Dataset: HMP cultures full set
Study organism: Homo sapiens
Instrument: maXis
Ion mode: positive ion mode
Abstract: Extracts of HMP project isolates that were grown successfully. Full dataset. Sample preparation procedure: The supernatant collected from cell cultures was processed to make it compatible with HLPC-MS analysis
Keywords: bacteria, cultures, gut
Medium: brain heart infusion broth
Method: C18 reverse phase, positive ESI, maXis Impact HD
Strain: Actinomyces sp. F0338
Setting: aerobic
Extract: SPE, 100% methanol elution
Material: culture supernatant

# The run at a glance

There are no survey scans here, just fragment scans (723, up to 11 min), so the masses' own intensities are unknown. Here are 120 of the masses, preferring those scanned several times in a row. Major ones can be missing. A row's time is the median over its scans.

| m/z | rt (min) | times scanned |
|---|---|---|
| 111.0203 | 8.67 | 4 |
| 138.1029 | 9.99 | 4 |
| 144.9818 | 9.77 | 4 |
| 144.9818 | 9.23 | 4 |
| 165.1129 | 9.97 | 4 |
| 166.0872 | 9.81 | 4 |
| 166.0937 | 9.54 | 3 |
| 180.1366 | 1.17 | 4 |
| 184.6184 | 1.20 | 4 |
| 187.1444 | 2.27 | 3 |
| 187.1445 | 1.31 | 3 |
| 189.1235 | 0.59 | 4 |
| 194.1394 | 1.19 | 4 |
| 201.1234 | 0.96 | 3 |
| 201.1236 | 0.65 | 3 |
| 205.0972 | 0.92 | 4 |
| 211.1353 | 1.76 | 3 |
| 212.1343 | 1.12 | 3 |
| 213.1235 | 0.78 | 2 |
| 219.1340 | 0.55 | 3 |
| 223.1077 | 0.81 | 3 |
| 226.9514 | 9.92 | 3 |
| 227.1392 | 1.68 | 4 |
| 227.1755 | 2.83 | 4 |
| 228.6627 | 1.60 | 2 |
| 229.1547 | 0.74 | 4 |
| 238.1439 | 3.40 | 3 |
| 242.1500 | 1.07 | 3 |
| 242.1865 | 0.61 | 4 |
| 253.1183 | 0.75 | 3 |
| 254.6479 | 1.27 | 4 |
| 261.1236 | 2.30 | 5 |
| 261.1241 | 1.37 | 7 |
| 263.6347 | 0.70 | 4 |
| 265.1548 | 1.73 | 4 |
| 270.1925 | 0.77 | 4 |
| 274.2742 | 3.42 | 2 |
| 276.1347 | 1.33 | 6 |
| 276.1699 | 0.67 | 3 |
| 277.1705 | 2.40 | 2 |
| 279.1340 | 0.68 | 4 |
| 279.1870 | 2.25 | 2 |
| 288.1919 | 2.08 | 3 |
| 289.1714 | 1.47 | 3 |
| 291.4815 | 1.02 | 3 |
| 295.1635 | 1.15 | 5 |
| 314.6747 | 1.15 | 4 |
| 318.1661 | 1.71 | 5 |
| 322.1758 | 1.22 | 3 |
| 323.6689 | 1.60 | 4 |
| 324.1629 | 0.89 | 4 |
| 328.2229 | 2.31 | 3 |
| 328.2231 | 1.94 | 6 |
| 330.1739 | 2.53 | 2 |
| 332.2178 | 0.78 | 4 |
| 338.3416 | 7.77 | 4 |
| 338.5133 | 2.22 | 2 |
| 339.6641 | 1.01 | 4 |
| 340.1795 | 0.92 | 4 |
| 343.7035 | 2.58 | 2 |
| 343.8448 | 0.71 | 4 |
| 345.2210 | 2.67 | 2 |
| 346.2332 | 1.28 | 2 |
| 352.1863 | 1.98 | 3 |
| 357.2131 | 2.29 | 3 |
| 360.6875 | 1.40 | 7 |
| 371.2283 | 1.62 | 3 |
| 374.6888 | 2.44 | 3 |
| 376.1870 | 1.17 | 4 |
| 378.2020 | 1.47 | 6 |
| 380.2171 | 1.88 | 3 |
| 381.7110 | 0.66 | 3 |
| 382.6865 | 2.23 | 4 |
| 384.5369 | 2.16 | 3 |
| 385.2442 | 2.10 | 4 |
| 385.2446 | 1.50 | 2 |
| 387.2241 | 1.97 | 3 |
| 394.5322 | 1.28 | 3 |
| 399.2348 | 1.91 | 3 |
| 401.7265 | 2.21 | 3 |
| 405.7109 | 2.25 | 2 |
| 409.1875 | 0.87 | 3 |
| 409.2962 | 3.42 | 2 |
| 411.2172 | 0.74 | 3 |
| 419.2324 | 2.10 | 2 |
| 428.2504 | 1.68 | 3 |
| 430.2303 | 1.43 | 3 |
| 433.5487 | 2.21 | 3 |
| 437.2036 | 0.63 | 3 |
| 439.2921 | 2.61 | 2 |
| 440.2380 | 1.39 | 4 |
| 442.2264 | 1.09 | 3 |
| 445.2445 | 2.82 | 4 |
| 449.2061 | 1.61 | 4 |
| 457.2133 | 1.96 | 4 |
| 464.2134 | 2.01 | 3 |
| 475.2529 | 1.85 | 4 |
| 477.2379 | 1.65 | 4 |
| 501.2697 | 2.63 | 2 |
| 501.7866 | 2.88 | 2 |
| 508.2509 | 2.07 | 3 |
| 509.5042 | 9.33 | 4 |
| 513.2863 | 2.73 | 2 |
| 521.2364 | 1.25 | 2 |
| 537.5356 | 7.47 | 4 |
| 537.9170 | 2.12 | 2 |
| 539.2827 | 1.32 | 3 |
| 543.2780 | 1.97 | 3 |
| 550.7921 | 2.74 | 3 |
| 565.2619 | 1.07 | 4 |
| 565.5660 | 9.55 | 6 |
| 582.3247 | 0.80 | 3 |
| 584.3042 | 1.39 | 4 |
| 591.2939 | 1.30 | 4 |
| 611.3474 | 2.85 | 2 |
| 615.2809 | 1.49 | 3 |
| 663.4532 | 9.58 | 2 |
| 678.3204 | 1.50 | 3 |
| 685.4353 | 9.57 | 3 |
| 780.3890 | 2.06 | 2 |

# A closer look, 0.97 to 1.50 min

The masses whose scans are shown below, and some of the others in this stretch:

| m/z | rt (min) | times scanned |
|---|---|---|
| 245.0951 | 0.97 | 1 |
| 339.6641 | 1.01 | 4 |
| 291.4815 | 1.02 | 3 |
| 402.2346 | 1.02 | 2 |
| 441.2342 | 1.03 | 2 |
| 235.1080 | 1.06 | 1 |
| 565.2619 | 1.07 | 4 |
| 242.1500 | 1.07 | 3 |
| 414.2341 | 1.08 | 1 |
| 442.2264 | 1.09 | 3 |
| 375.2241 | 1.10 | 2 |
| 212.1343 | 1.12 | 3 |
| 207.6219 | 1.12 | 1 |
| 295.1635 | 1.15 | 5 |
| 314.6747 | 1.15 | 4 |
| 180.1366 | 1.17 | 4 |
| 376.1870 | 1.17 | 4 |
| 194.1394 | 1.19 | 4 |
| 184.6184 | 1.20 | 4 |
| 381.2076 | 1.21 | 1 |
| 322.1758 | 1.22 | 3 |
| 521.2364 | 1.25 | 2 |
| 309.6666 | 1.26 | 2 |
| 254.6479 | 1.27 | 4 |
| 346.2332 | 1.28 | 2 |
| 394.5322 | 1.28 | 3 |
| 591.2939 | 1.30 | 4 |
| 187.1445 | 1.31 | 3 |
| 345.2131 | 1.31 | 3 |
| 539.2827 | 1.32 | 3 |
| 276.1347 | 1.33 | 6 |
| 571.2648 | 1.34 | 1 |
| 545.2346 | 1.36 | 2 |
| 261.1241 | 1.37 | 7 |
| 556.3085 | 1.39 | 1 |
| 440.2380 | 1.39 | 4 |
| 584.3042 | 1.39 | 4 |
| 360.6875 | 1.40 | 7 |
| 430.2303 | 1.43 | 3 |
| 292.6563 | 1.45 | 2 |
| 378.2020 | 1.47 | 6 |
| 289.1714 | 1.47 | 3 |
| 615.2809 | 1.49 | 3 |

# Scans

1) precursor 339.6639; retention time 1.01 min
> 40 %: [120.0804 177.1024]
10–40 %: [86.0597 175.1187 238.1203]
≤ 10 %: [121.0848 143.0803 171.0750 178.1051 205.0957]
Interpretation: Small ions: 86.0597 C4H8NO+.

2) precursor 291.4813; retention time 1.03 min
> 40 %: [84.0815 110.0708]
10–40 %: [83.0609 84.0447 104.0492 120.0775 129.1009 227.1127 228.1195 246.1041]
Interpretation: Small ions: 84.0447 C4H6NO+.

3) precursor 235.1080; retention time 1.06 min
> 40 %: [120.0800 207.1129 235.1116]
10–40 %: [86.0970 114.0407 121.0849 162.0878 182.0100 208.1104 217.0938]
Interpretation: Mass differences fit CO to 207.1129.

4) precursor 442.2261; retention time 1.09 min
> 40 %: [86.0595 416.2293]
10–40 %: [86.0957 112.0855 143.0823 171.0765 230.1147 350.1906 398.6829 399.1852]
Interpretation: Small ions: 171.0765 C7H11N2O3+, 86.0957 C5H12N+, 86.0595 C4H8NO+.

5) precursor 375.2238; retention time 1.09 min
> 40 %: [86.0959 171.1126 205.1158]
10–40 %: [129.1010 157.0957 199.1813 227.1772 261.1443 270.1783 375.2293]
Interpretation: Best ion formula, uncertain: C16H31N4O6+. A better scan would help confirm this.

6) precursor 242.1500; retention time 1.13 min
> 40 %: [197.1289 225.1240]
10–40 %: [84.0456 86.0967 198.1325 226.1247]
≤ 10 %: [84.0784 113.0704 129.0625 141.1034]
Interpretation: Ion formula C11H20N3O3+; adduct and structure open. A better scan would help confirm this.

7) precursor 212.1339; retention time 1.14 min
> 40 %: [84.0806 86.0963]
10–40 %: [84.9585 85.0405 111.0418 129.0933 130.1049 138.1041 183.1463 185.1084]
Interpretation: Unassigned.

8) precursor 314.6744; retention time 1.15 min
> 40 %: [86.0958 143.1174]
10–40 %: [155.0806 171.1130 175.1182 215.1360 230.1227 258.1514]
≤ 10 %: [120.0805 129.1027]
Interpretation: Small ions: 86.0958 C5H12N+.

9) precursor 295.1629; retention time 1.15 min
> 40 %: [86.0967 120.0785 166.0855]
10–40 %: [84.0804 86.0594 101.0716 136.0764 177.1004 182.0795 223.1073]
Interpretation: Best ion formula, uncertain: C13H24N2NaO4+. This ion alone may not settle the call.
Peaks:
177.1004: C8H14N2NaO+ loss of C5H10O3
166.0855: C9H12NO2+
136.0764: C8H10NO+
101.0716: C4H9N2O+ loss of C9H15NaO3
86.0967: C5H12N+
86.0594: C4H8NO+
84.0804: C5H10N+

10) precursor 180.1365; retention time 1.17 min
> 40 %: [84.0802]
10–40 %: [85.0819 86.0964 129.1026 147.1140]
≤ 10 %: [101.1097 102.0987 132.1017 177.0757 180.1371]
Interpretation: Small ions: 86.0964 C5H12N+, 84.0802 C5H10N+.

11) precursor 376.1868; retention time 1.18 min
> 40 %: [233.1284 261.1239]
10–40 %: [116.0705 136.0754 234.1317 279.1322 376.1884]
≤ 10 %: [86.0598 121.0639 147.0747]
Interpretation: Likely Pro-Tyr-Pro, O=C(NC(Cc1ccc(O)cc1)C(=O)N1CCCC1C(=O)O)C1CCCN1 or a close isomer (C19H25N3O5, [M+H]+).
Peaks:
376.1884: C19H26N3O5+ (precursor)
233.1284: C13H17N2O2+ loss of C6H9NO3
136.0754: C8H10NO+
116.0705: C5H10NO2+

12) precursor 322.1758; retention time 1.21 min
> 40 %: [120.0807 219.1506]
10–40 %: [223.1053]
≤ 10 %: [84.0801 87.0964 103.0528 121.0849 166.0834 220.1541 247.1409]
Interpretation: Tentatively Val-Phe-Gly, CC(C)C(N)C(=O)NC(Cc1ccccc1)C(=O)NCC(=O)O or a related isomer (C16H23N3O4, [M+H]+). A better scan would help confirm this.
Peaks:
84.0801: C5H10N+

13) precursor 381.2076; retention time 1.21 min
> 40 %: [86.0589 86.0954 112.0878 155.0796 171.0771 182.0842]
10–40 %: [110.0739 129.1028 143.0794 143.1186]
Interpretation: Unknown.

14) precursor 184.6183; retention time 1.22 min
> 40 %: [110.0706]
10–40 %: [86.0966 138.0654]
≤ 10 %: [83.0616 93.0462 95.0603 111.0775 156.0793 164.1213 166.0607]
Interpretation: Not annotated.

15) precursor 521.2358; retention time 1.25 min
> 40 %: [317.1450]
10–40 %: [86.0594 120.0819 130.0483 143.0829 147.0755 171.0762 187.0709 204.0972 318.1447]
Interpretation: Ion C23H33N6O8+, likely [M+H]+ of C23H32N6O8; structure open.
Possible structures for C23H32N6O8 [M+H]+ (probability):
NCC(=O)NC(Cc1ccccc1)C(=O)N1CC(O)CC1C(=O)NCC(=O)NC(CCC(N)=O)C(=O)O (in silico) (21%)
none of these (79%)
Peaks:
318.1447: C16H20N3O4+
317.1450: C12H21N4O6+
204.0972: C7H14N3O4+
187.0709: C7H11N2O4+
171.0762: C7H11N2O3+
147.0755: C5H11N2O3+
86.0594: C4H8NO+

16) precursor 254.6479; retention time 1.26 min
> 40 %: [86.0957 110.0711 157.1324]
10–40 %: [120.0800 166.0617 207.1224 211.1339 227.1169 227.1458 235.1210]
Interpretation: Not annotated.

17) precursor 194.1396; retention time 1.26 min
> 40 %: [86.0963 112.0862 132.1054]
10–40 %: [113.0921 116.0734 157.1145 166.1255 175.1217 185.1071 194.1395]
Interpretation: Best ion formula, uncertain: C8H20NO4+. A better scan would help confirm this. Some main peaks are unassigned, so the spectrum may be mixed.

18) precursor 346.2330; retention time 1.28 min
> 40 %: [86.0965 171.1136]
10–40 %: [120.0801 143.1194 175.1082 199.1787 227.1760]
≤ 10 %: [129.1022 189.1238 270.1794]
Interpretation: Best ion formula, uncertain: C16H32N3O5+. A better scan would help confirm this.
Possible structures for C16H31N3O5 [M+H]+ (probability):
Ile-Ile-Thr, CCC(C)C(N)C(=O)NC(C(=O)NC(C(=O)O)C(C)O)C(C)CC (8%)
Leu-Ile-Thr, CCC(C)C(NC(=O)C(N)CC(C)C)C(=O)NC(C(=O)O)C(C)O (4%)
Leu-Leu-Thr, CC(C)CC(N)C(=O)NC(CC(C)C)C(=O)NC(C(=O)O)C(C)O (3%)
CCC(C)C(NC(=O)C(N)CC(C)C)C(=O)NC(CCO)C(=O)O (in silico) (3%)
none of these (82%)
Peaks:
189.1238: C8H17N2O3+ loss of C8H15NO2
175.1082: C7H15N2O3+ loss of C9H17NO2
129.1022: C6H13N2O+
86.0965: C5H12N+

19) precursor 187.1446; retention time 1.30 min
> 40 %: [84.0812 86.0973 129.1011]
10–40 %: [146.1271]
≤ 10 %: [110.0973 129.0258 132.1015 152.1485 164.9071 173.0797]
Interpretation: Ion C9H19N2O2+, likely [M+H]+ of C9H18N2O2; structure open. A better scan would help confirm this.
Peaks:
132.1015: C6H14NO2+ loss of C3H5N
129.1011: C6H13N2O+ loss of C3H6O
84.0812: C5H10N+ loss of C4H9NO2

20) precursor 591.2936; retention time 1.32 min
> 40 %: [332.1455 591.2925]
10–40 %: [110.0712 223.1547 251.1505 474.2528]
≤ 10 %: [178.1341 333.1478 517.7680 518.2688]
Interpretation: Small ions: 110.0712 C5H8N3+.

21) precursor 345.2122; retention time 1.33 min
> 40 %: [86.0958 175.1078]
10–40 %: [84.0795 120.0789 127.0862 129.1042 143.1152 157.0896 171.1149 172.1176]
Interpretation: Best ion formula, uncertain: C15H29N4O5+. A better scan would help confirm this.
Peaks:
175.1078: C7H15N2O3+ loss of C8H14N2O2
127.0862: C6H11N2O+
86.0958: C5H12N+

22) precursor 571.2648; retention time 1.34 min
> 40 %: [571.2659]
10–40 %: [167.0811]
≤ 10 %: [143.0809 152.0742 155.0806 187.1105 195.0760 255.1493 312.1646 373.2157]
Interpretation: Small ions: 167.0811 C8H11N2O2+, 143.0809 C6H11N2O2+.

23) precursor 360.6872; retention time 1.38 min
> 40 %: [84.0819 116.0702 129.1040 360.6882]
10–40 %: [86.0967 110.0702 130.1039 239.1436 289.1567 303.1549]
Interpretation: Small ions: 116.0702 C5H10NO2+, 86.0967 C5H12N+.

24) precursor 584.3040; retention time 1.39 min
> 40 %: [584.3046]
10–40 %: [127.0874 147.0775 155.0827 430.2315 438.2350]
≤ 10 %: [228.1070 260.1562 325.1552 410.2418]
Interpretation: Ion C25H42N7O9+, likely [M+H]+ of C25H41N7O9; structure open. A better scan would help confirm this.
Peaks:
584.3046: C25H42N7O9+ (precursor)
260.1562: C20H20+•
228.1070: C7H18NO7+

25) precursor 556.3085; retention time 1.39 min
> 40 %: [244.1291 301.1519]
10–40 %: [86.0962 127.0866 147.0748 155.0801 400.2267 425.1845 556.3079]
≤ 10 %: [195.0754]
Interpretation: Ion C24H42N7O8+, likely [M+H]+ of C24H41N7O8; structure open. A better scan would help confirm this.
Peaks:
556.3079: C24H42N7O8+ (precursor)
195.0754: C9H11N2O3+
155.0801: C5H9N5O+•
127.0866: C6H11N2O+
86.0962: C5H12N+

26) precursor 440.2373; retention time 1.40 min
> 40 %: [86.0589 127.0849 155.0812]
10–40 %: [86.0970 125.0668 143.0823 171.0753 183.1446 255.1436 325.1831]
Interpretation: Best ion formula, uncertain: C25H34N3O2S+. A better scan would help confirm this.

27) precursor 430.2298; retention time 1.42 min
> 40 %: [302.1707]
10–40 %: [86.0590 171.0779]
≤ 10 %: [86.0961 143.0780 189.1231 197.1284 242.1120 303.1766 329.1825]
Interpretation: Ion C18H32N5O7+, likely [M+H]+ of C18H31N5O7; structure open. Class: Carboxylic acids and derivatives. A better scan would help confirm this.
Possible structures for C18H31N5O7 [M+H]+ (probability):
CC(C)CC(NC(=O)CN)C(=O)N1CC(O)CC1C(=O)NCC(=O)NC(C)C(=O)O (in silico) (8%)
CCC(C)C(NC(=O)CN)C(=O)N1CC(O)CC1C(=O)NCC(=O)NC(C)C(=O)O (in silico) (3%)
none of these (89%)
Peaks:
302.1707: C13H24N3O5+ loss of C5H8N2O2
197.1284: C10H17N2O2+
189.1231: C8H17N2O3+
171.0779: C10H9N3+•
86.0961: C5H12N+
86.0590: C4H8NO+

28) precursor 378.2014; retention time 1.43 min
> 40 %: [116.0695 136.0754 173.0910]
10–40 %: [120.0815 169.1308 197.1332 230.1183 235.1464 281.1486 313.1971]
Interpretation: Ion C19H28N3O5+, likely [M+H]+ of C19H27N3O5; structure open. A better scan would help confirm this.
Possible structures for C19H27N3O5 [M+H]+ (probability):
Val-Tyr-Pro, CC(C)C(N)C(=O)NC(Cc1ccc(O)cc1)C(=O)N1CCCC1C(=O)O (21%)
Tyr-Val-Pro, CC(C)C(NC(=O)C(N)Cc1ccc(O)cc1)C(=O)N1CCCC1C(=O)O (14%)
none of these (65%)
Peaks:
281.1486: C14H21N2O4+ loss of C5H7NO
173.0910: C7H13N2O3+
136.0754: C8H10NO+
116.0695: C5H10NO2+

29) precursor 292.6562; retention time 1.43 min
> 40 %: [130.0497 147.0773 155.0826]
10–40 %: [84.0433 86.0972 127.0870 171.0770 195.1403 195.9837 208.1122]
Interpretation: No confident match or formula.

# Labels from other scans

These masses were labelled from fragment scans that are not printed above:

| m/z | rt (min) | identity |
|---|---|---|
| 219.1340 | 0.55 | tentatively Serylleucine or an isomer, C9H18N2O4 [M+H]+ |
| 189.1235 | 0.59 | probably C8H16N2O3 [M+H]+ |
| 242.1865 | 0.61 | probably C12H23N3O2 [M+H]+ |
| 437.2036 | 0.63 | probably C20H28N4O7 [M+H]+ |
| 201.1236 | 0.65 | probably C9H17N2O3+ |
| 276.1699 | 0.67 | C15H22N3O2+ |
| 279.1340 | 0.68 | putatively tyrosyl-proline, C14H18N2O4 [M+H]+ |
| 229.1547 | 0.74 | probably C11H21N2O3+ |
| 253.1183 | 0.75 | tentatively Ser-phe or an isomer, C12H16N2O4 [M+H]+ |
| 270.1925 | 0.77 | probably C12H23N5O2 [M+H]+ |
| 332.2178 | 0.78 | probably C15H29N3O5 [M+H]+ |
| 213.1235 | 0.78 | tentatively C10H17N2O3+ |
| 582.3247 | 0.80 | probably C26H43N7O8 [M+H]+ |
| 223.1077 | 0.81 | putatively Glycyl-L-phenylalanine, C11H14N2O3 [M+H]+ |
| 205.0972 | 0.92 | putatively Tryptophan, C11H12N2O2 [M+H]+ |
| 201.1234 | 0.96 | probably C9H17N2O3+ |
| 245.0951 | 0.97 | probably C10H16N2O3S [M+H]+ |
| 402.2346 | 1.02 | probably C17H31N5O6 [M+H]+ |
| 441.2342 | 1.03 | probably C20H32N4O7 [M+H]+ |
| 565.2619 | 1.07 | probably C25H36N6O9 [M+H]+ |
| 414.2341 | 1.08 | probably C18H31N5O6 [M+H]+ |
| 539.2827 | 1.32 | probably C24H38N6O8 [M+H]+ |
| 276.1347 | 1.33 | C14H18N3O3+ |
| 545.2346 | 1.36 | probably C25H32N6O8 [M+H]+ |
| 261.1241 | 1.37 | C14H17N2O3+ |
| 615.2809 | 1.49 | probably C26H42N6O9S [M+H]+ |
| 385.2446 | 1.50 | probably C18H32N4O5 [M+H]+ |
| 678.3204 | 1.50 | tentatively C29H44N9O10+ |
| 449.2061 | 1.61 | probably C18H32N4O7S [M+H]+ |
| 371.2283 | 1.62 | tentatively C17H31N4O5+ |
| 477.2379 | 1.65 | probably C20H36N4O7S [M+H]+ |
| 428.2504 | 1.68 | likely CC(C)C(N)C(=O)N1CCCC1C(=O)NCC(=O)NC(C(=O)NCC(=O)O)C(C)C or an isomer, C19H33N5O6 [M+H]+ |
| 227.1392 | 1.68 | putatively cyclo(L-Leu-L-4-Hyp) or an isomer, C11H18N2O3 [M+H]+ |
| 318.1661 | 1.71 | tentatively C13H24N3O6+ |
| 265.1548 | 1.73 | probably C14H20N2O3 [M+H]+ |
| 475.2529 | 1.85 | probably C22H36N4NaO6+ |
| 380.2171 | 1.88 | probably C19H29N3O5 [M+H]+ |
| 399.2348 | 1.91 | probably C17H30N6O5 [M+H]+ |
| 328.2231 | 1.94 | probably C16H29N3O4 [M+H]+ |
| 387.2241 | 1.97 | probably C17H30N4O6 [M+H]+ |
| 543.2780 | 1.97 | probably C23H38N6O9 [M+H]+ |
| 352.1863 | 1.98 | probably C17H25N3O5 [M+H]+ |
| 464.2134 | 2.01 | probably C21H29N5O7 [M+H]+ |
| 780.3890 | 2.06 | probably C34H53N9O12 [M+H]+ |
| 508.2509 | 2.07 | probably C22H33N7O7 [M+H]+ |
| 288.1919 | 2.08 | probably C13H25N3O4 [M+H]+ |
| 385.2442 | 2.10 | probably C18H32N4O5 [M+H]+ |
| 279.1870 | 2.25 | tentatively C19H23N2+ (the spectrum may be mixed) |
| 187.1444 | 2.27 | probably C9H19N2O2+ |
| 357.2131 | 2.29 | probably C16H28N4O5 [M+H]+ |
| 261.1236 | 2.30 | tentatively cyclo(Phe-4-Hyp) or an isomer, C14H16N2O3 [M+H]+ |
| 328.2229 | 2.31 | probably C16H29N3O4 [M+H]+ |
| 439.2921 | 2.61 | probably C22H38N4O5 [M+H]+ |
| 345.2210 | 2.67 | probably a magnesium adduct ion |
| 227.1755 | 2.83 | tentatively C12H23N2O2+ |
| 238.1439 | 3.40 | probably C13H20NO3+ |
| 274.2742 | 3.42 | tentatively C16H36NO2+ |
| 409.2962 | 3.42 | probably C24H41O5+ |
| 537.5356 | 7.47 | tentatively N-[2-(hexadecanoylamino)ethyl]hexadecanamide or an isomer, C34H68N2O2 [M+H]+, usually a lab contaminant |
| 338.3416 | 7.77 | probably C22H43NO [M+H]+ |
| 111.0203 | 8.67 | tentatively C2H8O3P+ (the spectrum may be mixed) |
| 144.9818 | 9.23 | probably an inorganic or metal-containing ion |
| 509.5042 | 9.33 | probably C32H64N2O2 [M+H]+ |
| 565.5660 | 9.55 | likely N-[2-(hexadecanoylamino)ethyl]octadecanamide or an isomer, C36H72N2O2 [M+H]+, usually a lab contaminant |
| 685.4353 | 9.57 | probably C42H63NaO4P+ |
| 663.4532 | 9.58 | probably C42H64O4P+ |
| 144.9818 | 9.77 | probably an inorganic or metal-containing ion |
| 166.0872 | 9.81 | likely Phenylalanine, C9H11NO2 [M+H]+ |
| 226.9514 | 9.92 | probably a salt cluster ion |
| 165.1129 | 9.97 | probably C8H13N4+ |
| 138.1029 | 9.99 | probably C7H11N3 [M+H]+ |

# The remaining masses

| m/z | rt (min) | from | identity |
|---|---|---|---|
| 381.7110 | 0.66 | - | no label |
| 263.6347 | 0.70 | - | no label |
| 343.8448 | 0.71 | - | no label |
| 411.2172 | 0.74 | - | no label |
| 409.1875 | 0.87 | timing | probably [2M+H]+ of the molecule that gives 205.0972 (putatively Tryptophan) |
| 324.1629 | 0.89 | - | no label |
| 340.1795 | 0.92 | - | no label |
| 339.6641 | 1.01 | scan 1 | no label |
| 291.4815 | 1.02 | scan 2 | no label |
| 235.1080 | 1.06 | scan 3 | no label |
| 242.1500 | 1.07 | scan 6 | probably C11H20N3O3+ |
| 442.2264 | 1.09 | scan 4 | no label |
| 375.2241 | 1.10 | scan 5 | tentatively C16H31N4O6+ |
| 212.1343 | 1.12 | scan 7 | no label |
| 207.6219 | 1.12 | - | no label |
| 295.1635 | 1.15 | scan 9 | tentatively C13H24N2NaO4+ |
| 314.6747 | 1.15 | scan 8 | no label |
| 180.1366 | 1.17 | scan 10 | no label |
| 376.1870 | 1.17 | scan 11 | likely Pro-Tyr-Pro or an isomer, C19H25N3O5 [M+H]+ |
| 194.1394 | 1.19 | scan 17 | tentatively C8H20NO4+ (the spectrum may be mixed) |
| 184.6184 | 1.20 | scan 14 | no label |
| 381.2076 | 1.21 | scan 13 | no label |
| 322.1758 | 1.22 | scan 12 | tentatively Val-Phe-Gly or an isomer, C16H23N3O4 [M+H]+ |
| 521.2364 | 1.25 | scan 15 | probably C23H32N6O8 [M+H]+ |
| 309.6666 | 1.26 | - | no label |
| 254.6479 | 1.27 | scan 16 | no label |
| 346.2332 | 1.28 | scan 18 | tentatively C16H32N3O5+ |
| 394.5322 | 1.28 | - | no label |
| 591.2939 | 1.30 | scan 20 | no label |
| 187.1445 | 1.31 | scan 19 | probably C9H18N2O2 [M+H]+ |
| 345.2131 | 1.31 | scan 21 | tentatively C15H29N4O5+ |
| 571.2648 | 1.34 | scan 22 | no label |
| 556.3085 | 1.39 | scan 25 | probably C24H41N7O8 [M+H]+ |
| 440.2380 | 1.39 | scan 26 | tentatively C25H34N3O2S+ |
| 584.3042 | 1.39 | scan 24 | probably C25H41N7O9 [M+H]+ |
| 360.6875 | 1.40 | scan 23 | no label |
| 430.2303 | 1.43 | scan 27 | probably C18H31N5O7 [M+H]+ |
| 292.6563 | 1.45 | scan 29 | no label |
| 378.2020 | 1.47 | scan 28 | probably C19H27N3O5 [M+H]+ |
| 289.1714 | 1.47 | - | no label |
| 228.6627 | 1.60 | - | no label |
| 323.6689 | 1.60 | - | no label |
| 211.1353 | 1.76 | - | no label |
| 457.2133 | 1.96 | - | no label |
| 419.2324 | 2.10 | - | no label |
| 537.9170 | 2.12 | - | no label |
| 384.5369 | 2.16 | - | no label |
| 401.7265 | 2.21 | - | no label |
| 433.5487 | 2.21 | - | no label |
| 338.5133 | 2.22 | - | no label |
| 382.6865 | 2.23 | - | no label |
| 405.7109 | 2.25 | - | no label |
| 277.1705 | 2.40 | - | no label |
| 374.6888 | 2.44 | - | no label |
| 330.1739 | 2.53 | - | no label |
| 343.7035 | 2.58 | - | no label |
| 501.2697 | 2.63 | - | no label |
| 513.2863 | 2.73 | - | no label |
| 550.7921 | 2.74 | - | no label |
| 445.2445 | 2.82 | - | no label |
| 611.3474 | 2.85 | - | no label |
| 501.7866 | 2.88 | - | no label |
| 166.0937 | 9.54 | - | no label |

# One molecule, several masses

- At 0.92 min, 2 masses probably come from one molecule, putatively Tryptophan (C11H12N2O2): 205.0972 [M+H]+ and 409.1875 [2M+H]+.